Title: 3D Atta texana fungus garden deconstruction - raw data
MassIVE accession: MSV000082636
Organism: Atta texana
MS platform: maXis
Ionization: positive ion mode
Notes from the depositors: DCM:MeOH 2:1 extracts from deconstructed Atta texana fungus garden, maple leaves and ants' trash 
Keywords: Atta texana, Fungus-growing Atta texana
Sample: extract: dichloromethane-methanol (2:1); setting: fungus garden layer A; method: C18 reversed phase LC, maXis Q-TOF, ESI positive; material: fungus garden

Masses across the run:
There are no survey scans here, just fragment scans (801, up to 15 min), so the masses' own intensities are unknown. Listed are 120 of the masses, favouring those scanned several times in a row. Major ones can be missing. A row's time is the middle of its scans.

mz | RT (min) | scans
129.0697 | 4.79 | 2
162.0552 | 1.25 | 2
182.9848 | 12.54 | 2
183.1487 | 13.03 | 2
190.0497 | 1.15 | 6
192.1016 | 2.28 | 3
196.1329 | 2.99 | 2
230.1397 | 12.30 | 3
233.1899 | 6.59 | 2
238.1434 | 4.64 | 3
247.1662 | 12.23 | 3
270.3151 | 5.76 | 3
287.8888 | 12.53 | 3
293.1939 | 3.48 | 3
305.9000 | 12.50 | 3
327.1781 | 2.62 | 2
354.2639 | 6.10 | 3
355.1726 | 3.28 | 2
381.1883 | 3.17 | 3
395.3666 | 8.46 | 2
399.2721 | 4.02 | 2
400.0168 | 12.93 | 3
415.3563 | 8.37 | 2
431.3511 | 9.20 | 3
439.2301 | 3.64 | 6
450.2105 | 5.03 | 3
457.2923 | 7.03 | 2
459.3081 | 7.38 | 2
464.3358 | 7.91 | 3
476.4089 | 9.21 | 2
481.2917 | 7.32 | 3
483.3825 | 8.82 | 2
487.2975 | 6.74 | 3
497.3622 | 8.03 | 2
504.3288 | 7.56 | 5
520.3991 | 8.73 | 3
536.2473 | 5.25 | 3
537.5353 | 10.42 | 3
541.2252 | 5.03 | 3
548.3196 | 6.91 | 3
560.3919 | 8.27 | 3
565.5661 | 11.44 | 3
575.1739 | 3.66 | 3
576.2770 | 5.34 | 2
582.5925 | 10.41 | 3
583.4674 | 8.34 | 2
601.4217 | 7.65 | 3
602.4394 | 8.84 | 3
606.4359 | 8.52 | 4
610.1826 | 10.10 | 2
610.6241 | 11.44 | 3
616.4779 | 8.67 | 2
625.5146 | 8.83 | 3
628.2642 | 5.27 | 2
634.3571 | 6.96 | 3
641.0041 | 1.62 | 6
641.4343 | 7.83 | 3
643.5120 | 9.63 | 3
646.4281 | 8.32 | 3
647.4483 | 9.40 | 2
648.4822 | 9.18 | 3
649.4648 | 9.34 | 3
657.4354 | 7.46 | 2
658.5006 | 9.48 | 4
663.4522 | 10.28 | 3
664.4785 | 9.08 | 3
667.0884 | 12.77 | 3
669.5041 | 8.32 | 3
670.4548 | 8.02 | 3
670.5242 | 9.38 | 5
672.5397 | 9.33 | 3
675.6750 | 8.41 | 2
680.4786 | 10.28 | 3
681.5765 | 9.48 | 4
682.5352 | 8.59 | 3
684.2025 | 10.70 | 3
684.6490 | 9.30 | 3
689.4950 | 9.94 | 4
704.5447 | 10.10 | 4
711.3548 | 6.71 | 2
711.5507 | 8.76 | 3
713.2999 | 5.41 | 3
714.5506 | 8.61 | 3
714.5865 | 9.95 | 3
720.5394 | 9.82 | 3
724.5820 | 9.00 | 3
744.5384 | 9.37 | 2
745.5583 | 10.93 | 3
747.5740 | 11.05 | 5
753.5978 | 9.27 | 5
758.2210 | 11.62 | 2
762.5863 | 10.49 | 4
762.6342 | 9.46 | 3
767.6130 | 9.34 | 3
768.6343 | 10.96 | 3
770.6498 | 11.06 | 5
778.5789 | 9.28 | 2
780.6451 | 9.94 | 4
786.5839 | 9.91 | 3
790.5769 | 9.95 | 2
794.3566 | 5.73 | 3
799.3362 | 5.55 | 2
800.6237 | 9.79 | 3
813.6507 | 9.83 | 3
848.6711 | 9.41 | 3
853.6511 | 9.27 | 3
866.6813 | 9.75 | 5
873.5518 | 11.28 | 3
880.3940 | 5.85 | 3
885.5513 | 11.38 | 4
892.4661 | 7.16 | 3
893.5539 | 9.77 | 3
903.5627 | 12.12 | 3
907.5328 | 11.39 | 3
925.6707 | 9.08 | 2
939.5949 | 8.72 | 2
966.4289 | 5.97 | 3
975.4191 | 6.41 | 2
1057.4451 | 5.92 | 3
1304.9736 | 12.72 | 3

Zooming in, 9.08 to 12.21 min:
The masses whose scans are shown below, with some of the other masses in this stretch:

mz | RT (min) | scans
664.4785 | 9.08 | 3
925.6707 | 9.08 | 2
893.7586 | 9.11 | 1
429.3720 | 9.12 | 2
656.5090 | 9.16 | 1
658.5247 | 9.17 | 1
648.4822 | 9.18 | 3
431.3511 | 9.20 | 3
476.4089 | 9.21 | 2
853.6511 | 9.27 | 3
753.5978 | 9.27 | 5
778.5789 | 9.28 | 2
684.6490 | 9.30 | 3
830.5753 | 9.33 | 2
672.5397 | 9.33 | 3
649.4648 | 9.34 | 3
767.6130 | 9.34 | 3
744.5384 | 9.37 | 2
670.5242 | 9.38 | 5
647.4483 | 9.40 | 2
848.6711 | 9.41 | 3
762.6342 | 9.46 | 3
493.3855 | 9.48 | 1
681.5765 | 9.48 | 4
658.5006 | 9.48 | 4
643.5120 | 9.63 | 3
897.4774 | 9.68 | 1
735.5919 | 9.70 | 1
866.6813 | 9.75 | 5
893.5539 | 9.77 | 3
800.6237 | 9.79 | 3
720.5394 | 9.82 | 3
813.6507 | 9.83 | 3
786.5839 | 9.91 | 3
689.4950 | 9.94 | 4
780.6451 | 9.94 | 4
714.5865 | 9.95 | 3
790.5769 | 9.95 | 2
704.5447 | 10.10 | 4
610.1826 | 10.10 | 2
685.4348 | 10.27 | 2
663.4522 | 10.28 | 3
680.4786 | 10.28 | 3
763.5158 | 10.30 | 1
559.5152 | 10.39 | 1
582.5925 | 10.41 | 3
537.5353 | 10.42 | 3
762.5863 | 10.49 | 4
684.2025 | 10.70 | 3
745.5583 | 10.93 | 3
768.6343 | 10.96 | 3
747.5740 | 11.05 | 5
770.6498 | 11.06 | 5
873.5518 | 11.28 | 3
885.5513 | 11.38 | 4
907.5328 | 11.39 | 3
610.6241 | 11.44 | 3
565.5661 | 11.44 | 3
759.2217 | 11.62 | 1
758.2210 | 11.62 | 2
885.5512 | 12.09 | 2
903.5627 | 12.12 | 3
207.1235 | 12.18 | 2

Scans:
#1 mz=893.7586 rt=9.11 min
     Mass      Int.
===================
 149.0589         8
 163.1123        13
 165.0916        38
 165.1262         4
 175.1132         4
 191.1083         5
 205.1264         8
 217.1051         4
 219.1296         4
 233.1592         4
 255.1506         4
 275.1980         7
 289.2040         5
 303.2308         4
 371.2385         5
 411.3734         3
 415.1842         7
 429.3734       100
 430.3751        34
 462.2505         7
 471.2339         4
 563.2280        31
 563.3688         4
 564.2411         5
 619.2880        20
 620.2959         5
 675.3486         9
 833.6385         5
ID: Best ion formula, uncertain: C58H101O6+. (p = 0.85) Class: Glycerolipids.

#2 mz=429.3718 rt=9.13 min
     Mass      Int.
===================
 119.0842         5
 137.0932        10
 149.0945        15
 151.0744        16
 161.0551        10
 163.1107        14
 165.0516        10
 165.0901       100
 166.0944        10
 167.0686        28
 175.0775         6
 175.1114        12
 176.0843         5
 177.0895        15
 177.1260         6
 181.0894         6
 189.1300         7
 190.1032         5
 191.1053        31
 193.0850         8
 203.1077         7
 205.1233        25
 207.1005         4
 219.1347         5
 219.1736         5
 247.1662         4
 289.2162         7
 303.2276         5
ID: Ion formula C29H49O2+; adduct and structure open. (p = 0.94) Class: Prenol lipids. A better scan would help confirm this.

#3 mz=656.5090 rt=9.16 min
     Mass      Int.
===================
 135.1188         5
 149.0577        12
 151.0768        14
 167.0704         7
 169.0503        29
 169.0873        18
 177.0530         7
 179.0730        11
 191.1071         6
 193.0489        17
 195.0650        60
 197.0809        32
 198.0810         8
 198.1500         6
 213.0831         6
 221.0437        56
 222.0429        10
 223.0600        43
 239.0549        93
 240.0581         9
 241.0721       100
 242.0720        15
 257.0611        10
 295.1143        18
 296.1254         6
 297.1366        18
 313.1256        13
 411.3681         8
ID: Fragment formulas: 239.0549 C11H11O6+, 195.0650 C10H11O4+. Best ion formula, uncertain: C37H70NO8+. (p = 0.51)

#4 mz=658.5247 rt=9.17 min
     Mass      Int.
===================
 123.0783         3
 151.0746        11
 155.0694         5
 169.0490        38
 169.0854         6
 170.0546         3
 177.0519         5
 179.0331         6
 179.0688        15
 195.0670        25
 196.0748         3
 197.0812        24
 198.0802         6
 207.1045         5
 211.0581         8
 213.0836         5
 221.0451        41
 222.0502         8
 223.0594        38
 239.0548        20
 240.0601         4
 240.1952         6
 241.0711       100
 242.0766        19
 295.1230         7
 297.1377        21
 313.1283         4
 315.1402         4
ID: Assigned ions: 241.0711 C11H13O6+, 239.0548 C11H11O6+, 223.0594 C11H11O5+, 221.0451 C11H9O5+, 197.0812 C10H13O4+, 169.0490 C8H9O4+. Best ion formula, uncertain: C37H72NO8+. (p = 0.55)

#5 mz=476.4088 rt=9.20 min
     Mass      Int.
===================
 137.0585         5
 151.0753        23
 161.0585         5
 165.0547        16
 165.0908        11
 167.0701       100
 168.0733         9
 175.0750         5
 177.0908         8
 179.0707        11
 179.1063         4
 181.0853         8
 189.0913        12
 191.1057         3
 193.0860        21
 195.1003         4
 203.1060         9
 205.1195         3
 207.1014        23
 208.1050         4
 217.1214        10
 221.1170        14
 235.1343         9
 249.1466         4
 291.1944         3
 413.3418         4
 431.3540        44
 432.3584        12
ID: Best ion formula, uncertain: C30H54NO3+. A better scan would help confirm this. (p = 0.81)

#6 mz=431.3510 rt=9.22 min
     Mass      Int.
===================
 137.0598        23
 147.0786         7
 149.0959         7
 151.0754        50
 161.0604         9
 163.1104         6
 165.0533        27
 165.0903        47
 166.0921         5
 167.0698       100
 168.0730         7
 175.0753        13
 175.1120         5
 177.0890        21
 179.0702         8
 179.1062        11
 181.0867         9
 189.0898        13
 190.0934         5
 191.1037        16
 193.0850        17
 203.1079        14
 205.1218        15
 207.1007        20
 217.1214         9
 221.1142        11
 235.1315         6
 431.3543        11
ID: Best ion formula, uncertain: C28H47O3+. (p = 0.72)

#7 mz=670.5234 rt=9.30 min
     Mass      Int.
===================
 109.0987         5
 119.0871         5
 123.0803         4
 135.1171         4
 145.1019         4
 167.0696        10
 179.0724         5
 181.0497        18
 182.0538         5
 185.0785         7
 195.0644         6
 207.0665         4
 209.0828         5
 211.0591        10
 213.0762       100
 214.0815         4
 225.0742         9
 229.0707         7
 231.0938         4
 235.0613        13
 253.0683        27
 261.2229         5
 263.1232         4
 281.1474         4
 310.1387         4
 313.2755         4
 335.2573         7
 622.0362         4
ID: Peaks explained: 213.0762 C10H13O5+, 181.0497 C9H9O4+. Best ion formula, uncertain: C38H72NO8+. (p = 0.51)

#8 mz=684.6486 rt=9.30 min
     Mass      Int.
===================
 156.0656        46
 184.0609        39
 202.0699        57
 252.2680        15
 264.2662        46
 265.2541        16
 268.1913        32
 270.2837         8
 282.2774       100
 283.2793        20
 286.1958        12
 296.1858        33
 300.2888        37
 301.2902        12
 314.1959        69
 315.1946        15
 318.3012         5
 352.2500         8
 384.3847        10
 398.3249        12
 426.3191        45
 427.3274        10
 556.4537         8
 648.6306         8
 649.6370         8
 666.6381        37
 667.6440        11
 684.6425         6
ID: Mass differences fit H2O to 666.6381. Likely formula C42H85NO5 ([M+H]+, ion C42H86NO5+).

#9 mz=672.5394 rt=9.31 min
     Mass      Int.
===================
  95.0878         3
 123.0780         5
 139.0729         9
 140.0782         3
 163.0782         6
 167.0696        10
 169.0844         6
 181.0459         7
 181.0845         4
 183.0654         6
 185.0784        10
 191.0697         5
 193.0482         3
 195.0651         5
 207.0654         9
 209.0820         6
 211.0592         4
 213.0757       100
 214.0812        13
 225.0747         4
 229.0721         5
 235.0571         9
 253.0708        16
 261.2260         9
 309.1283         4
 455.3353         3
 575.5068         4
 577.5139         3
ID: Best ion formula, uncertain: C38H74NO8+. (p = 0.72)

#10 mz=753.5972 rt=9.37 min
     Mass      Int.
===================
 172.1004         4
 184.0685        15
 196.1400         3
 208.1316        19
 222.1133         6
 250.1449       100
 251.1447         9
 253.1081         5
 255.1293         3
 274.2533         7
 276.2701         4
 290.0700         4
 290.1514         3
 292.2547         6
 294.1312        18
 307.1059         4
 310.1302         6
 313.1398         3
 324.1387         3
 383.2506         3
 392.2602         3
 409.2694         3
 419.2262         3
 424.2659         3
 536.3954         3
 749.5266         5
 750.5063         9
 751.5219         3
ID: Tentatively the lipid HexCer 37:4;O2 (C43H77NO8, [M+NH4]+). A better scan would help confirm this. (p = 0.69)

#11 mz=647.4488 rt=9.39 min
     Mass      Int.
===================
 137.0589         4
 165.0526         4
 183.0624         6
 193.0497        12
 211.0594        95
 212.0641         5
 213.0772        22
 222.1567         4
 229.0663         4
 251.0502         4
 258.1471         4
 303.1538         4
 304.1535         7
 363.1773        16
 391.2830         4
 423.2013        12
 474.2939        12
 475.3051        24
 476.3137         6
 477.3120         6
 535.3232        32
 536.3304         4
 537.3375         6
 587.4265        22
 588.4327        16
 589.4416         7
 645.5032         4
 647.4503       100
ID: Mass differences fit C2H4O2 to 587.4265. Assigned product ions: 535.3232 C28H48NaO8+, 475.3051 C26H44NaO6+, 211.0594 C10H11O5+. Likely formula C36H64O8 ([M+Na]+, ion C36H64NaO8+). (p = 0.81)

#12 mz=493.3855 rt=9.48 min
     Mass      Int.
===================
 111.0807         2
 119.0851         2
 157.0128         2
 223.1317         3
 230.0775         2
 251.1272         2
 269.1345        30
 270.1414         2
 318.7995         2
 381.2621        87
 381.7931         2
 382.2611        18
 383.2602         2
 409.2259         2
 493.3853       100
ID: Likely formula C28H54O5 ([M+Na]+, ion C28H54NaO5+). (p = 0.83).
Candidates for C28H54O5 [M+Na]+, with the chance of each: 2-ethylhexyl 6-[6-(2-ethylhexoxy)-6-oxohexoxy]hexanoate, CCCCC(CC)COC(=O)CCCCCOCCCCCC(=O)OCC(CC)CCCC (0.21) | CCCCC(CC)COC(=O)CC(OCC(CC)CCCC)C(=O)OCC(CC)CCCC (in silico) (0.03) | not listed (0.76)

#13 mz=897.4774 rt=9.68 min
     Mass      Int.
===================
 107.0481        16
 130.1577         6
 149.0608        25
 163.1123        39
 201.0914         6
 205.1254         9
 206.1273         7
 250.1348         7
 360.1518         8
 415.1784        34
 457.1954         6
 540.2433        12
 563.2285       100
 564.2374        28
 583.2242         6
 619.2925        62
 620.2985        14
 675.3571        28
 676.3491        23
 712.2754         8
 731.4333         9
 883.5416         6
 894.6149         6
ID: Best ion formula, uncertain: C53H69O12+. (p = 0.57).
Candidates for C53H68O12 [M+H]+, with the chance of each: CC(C)(C)c1cc(CCC(=O)OCC(COC(=O)CCc2ccc(O)cc2)(COC(=O)CCc2ccc(O)cc2)COC(=O)CCc2cc(C(C)(C)C)c(O)c(C(C)(C)C)c2)ccc1O (in silico) (0.14) | not listed (0.86)

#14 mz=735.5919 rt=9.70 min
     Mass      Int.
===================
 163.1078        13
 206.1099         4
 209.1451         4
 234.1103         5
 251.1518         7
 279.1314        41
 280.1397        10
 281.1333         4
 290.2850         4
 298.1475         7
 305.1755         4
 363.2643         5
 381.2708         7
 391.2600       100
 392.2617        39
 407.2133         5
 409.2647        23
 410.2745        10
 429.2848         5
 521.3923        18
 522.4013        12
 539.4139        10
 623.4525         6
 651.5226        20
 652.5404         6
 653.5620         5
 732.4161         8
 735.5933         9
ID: Best ion formula, uncertain: C43H79N2O7+. (p = 0.59)

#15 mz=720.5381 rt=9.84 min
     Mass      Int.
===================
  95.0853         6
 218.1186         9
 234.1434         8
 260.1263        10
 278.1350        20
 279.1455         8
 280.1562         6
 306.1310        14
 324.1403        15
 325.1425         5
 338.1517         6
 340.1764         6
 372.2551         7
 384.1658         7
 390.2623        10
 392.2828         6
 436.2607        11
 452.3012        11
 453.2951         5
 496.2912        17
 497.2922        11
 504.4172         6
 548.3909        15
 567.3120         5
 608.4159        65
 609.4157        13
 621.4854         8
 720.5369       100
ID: Low-mass fragments fit 95.0853 C7H11+. Formula: undetermined. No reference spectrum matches.

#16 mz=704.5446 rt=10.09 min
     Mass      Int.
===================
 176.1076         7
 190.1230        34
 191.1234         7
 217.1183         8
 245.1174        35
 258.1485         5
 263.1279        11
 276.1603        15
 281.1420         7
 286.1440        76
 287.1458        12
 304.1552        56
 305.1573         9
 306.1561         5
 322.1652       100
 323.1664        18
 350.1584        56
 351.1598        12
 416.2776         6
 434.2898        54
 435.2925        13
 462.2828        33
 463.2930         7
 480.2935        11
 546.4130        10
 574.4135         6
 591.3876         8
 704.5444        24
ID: Formula candidates: C42H74NO7+, score 0.83. If right, neutral C42H73NO7, [M+H]+. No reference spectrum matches.

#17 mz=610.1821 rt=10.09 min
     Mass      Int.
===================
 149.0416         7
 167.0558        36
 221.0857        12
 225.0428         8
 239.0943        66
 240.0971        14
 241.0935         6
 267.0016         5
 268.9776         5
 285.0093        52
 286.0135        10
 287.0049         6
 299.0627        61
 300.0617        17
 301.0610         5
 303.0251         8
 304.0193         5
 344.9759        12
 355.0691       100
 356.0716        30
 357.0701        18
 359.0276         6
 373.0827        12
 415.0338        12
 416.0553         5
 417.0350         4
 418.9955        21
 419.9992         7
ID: Likely siloxane background ion. (p = 0.95)

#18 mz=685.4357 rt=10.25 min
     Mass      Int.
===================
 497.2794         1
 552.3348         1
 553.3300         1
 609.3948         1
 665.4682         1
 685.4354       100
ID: Best ion formula, uncertain: C42H63NaO4P+. Another ion of the same compound would help confirm this.

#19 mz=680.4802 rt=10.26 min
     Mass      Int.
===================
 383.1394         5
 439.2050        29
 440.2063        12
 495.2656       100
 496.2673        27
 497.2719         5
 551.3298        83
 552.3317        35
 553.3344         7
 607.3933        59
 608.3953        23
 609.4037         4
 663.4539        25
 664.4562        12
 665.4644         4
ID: Mass differences fit NH3 to 663.4539. Assigned ions: 607.3933 C38H56O4P+, 551.3298 C34H48O4P+, 495.2656 C30H40O4P+, 439.2050 C26H32O4P+. [M+NH4]+ of C42H63O4P, probably Tris(2,4-di-tert-butylphenyl)phosphate, CC(C)(C)c1ccc(OP(=O)(Oc2ccc(C(C)(C)C)cc2C(C)(C)C)Oc2ccc(C(C)(C)C)cc2C(C)(C)C)c(C(C)(C)C)c1. (p = 0.80). Class: Organic phosphoric acids and derivatives.
Candidates for C42H63O4P [M+NH4]+, with the chance of each: Tris(2,4-di-tert-butylphenyl)phosphate, CC(C)(C)c1ccc(OP(=O)(Oc2ccc(C(C)(C)C)cc2C(C)(C)C)Oc2ccc(C(C)(C)C)cc2C(C)(C)C)c(C(C)(C)C)c1 (0.80) | not listed (0.20)

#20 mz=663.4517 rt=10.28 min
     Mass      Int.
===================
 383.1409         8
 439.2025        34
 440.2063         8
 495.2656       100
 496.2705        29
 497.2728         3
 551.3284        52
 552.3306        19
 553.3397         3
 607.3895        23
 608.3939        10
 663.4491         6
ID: Comes out with scan 19, and together they fit one molecule, C42H63O4P, as [M+NH4]+ there and [M+H]+ here. C42H63O4P, seen as [M+H]+. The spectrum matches Tris(2,4-di-tert-butylphenyl)phosphate, CC(C)(C)c1ccc(OP(=O)(Oc2ccc(C(C)(C)C)cc2C(C)(C)C)Oc2ccc(C(C)(C)C)cc2C(C)(C)C)c(C(C)(C)C)c1 (MSI level 2). Belongs to Organic acids and derivatives > Organic phosphoric acids and derivatives.

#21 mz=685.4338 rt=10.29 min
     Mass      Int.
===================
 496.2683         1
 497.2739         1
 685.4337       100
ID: Appears at about the same time as scan 19, and together they fit one molecule, C42H63O4P, as [M+NH4]+ there and [M+Na]+ here. [M+Na]+ of C42H63O4P, probably Tris(2,4-di-tert-butylphenyl)phosphate, CC(C)(C)c1ccc(OP(=O)(Oc2ccc(C(C)(C)C)cc2C(C)(C)C)Oc2ccc(C(C)(C)C)cc2C(C)(C)C)c(C(C)(C)C)c1. (p = 0.75) Class: Organic phosphoric acids and derivatives. Another ion of the same compound would help confirm this.

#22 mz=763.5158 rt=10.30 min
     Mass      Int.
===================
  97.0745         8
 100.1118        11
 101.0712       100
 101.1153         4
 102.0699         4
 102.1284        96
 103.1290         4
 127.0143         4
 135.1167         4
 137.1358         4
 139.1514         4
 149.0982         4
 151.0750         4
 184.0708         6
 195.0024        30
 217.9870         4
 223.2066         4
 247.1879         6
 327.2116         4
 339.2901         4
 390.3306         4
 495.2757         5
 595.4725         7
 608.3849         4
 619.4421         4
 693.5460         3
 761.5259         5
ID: Low-mass fragments fit 102.1284 C6H16N+, 101.0712 C4H9N2O+, 100.1118 C6H14N+. Formula: undetermined. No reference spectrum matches.

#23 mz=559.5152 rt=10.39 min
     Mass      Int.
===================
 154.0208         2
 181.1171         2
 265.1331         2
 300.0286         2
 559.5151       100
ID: Ion formula C34H68N2NaO2+; adduct and structure open. Another ion of the same compound would help confirm this.

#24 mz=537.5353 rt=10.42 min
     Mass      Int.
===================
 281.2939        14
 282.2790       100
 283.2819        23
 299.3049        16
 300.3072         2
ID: Assigned ions: 299.3049 C18H39N2O+, 282.2790 C18H36NO+, 281.2939 C18H37N2+. [M+H]+ of C34H68N2O2; a weak lead is N-[2-(hexadecanoylamino)ethyl]hexadecanamide, CCCCCCCCCCCCCCCC(=O)NCCNC(=O)CCCCCCCCCCCCCCC or something close to it. (p = 0.68) Class: Fatty Acyls.

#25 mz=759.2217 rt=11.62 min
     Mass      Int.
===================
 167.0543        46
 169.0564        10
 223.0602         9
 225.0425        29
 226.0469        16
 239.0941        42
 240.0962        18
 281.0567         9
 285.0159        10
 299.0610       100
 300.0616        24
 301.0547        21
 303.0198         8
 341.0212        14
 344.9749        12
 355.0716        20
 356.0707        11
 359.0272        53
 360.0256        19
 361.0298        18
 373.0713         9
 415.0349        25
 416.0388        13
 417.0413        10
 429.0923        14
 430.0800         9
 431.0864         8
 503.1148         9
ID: Likely siloxane background ion. (p = 0.95)

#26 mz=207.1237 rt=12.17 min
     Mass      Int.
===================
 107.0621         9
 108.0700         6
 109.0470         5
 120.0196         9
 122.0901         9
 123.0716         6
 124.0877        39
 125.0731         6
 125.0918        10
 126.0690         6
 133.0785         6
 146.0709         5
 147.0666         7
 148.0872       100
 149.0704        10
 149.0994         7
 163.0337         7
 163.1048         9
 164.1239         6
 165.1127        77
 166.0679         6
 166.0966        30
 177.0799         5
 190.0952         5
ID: Ion formula C10H15N4O+; adduct and structure open. (p = 1.00)

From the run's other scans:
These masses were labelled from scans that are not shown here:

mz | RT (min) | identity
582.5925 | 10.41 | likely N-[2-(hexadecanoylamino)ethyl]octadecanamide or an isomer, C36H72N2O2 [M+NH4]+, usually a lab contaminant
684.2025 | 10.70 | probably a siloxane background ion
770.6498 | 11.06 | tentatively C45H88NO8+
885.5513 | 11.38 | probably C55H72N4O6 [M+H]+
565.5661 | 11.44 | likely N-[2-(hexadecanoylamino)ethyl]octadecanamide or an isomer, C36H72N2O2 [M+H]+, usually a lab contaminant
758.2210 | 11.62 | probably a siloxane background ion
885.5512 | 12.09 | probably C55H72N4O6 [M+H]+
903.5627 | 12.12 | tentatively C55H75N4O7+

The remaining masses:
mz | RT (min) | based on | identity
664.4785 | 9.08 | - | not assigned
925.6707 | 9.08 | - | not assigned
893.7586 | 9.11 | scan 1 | tentatively C58H101O6+
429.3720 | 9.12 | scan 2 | probably C29H49O2+
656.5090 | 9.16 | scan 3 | tentatively C37H70NO8+
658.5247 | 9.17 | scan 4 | tentatively C37H72NO8+
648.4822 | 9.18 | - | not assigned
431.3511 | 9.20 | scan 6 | tentatively C28H47O3+
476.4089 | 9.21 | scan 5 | tentatively C30H54NO3+
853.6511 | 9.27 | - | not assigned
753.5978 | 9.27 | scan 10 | tentatively HexCer 37:4;O2, C43H77NO8 [M+NH4]+
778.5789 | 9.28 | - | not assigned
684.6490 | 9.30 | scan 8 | probably C42H85NO5 [M+H]+
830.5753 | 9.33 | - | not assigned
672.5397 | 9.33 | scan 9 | tentatively C38H74NO8+
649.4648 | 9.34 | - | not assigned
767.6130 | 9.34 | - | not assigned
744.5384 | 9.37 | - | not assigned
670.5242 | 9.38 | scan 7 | tentatively C38H72NO8+
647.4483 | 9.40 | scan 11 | probably C36H64O8 [M+Na]+
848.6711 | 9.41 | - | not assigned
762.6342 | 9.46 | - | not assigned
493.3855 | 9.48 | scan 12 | probably C28H54O5 [M+Na]+
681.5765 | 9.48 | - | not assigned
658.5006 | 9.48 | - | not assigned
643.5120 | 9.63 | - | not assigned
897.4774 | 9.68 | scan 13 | tentatively C53H69O12+
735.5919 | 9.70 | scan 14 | tentatively C43H79N2O7+
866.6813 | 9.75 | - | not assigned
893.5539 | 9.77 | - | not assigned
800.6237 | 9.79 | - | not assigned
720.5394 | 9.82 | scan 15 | not assigned
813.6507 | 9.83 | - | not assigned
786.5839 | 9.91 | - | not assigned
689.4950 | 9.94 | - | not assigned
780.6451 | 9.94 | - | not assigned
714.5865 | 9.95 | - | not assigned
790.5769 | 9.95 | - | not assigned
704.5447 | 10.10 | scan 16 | not assigned
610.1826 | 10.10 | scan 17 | probably a siloxane background ion
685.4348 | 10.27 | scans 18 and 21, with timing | probably [M+Na]+ of the molecule that gives 663.4522 (putatively Tris(2,4-di-tert-butylphenyl)phosphate), usually a lab contaminant
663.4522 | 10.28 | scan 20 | putatively Tris(2,4-di-tert-butylphenyl)phosphate, C42H63O4P [M+H]+, usually a lab contaminant
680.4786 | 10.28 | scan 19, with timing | probably [M+NH4]+ of the molecule that gives 663.4522 (putatively Tris(2,4-di-tert-butylphenyl)phosphate), usually a lab contaminant
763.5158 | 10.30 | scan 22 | not assigned
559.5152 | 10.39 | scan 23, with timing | probably [M+Na]+ of the molecule that gives 537.5353 (tentatively N-[2-(hexadecanoylamino)ethyl]hexadecanamide or an isomer), usually a lab contaminant
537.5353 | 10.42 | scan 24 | tentatively N-[2-(hexadecanoylamino)ethyl]hexadecanamide or an isomer, C34H68N2O2 [M+H]+, usually a lab contaminant
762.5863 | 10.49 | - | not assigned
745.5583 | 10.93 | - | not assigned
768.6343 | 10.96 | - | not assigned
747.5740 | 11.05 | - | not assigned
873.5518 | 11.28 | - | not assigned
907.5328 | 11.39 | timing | probably [M+Na]+ of the molecule that gives 885.5513 (C55H72N4O6)
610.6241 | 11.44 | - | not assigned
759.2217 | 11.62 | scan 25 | probably a siloxane background ion
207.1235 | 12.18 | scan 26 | C10H15N4O+

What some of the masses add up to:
- At 10.28 min, 3 masses probably come from one molecule, putatively Tris(2,4-di-tert-butylphenyl)phosphate (C42H63O4P), usually a lab contaminant: 663.4522 [M+H]+, 685.4348 [M+Na]+ and 680.4786 [M+NH4]+.
- At 10.42 min, 2 masses probably come from one molecule, tentatively N-[2-(hexadecanoylamino)ethyl]hexadecanamide or an isomer (C34H68N2O2), usually a lab contaminant: 537.5353 [M+H]+ and 559.5152 [M+Na]+.
- At 11.38 min, 2 masses probably come from one molecule, C55H72N4O6: 885.5513 [M+H]+ and 907.5328 [M+Na]+.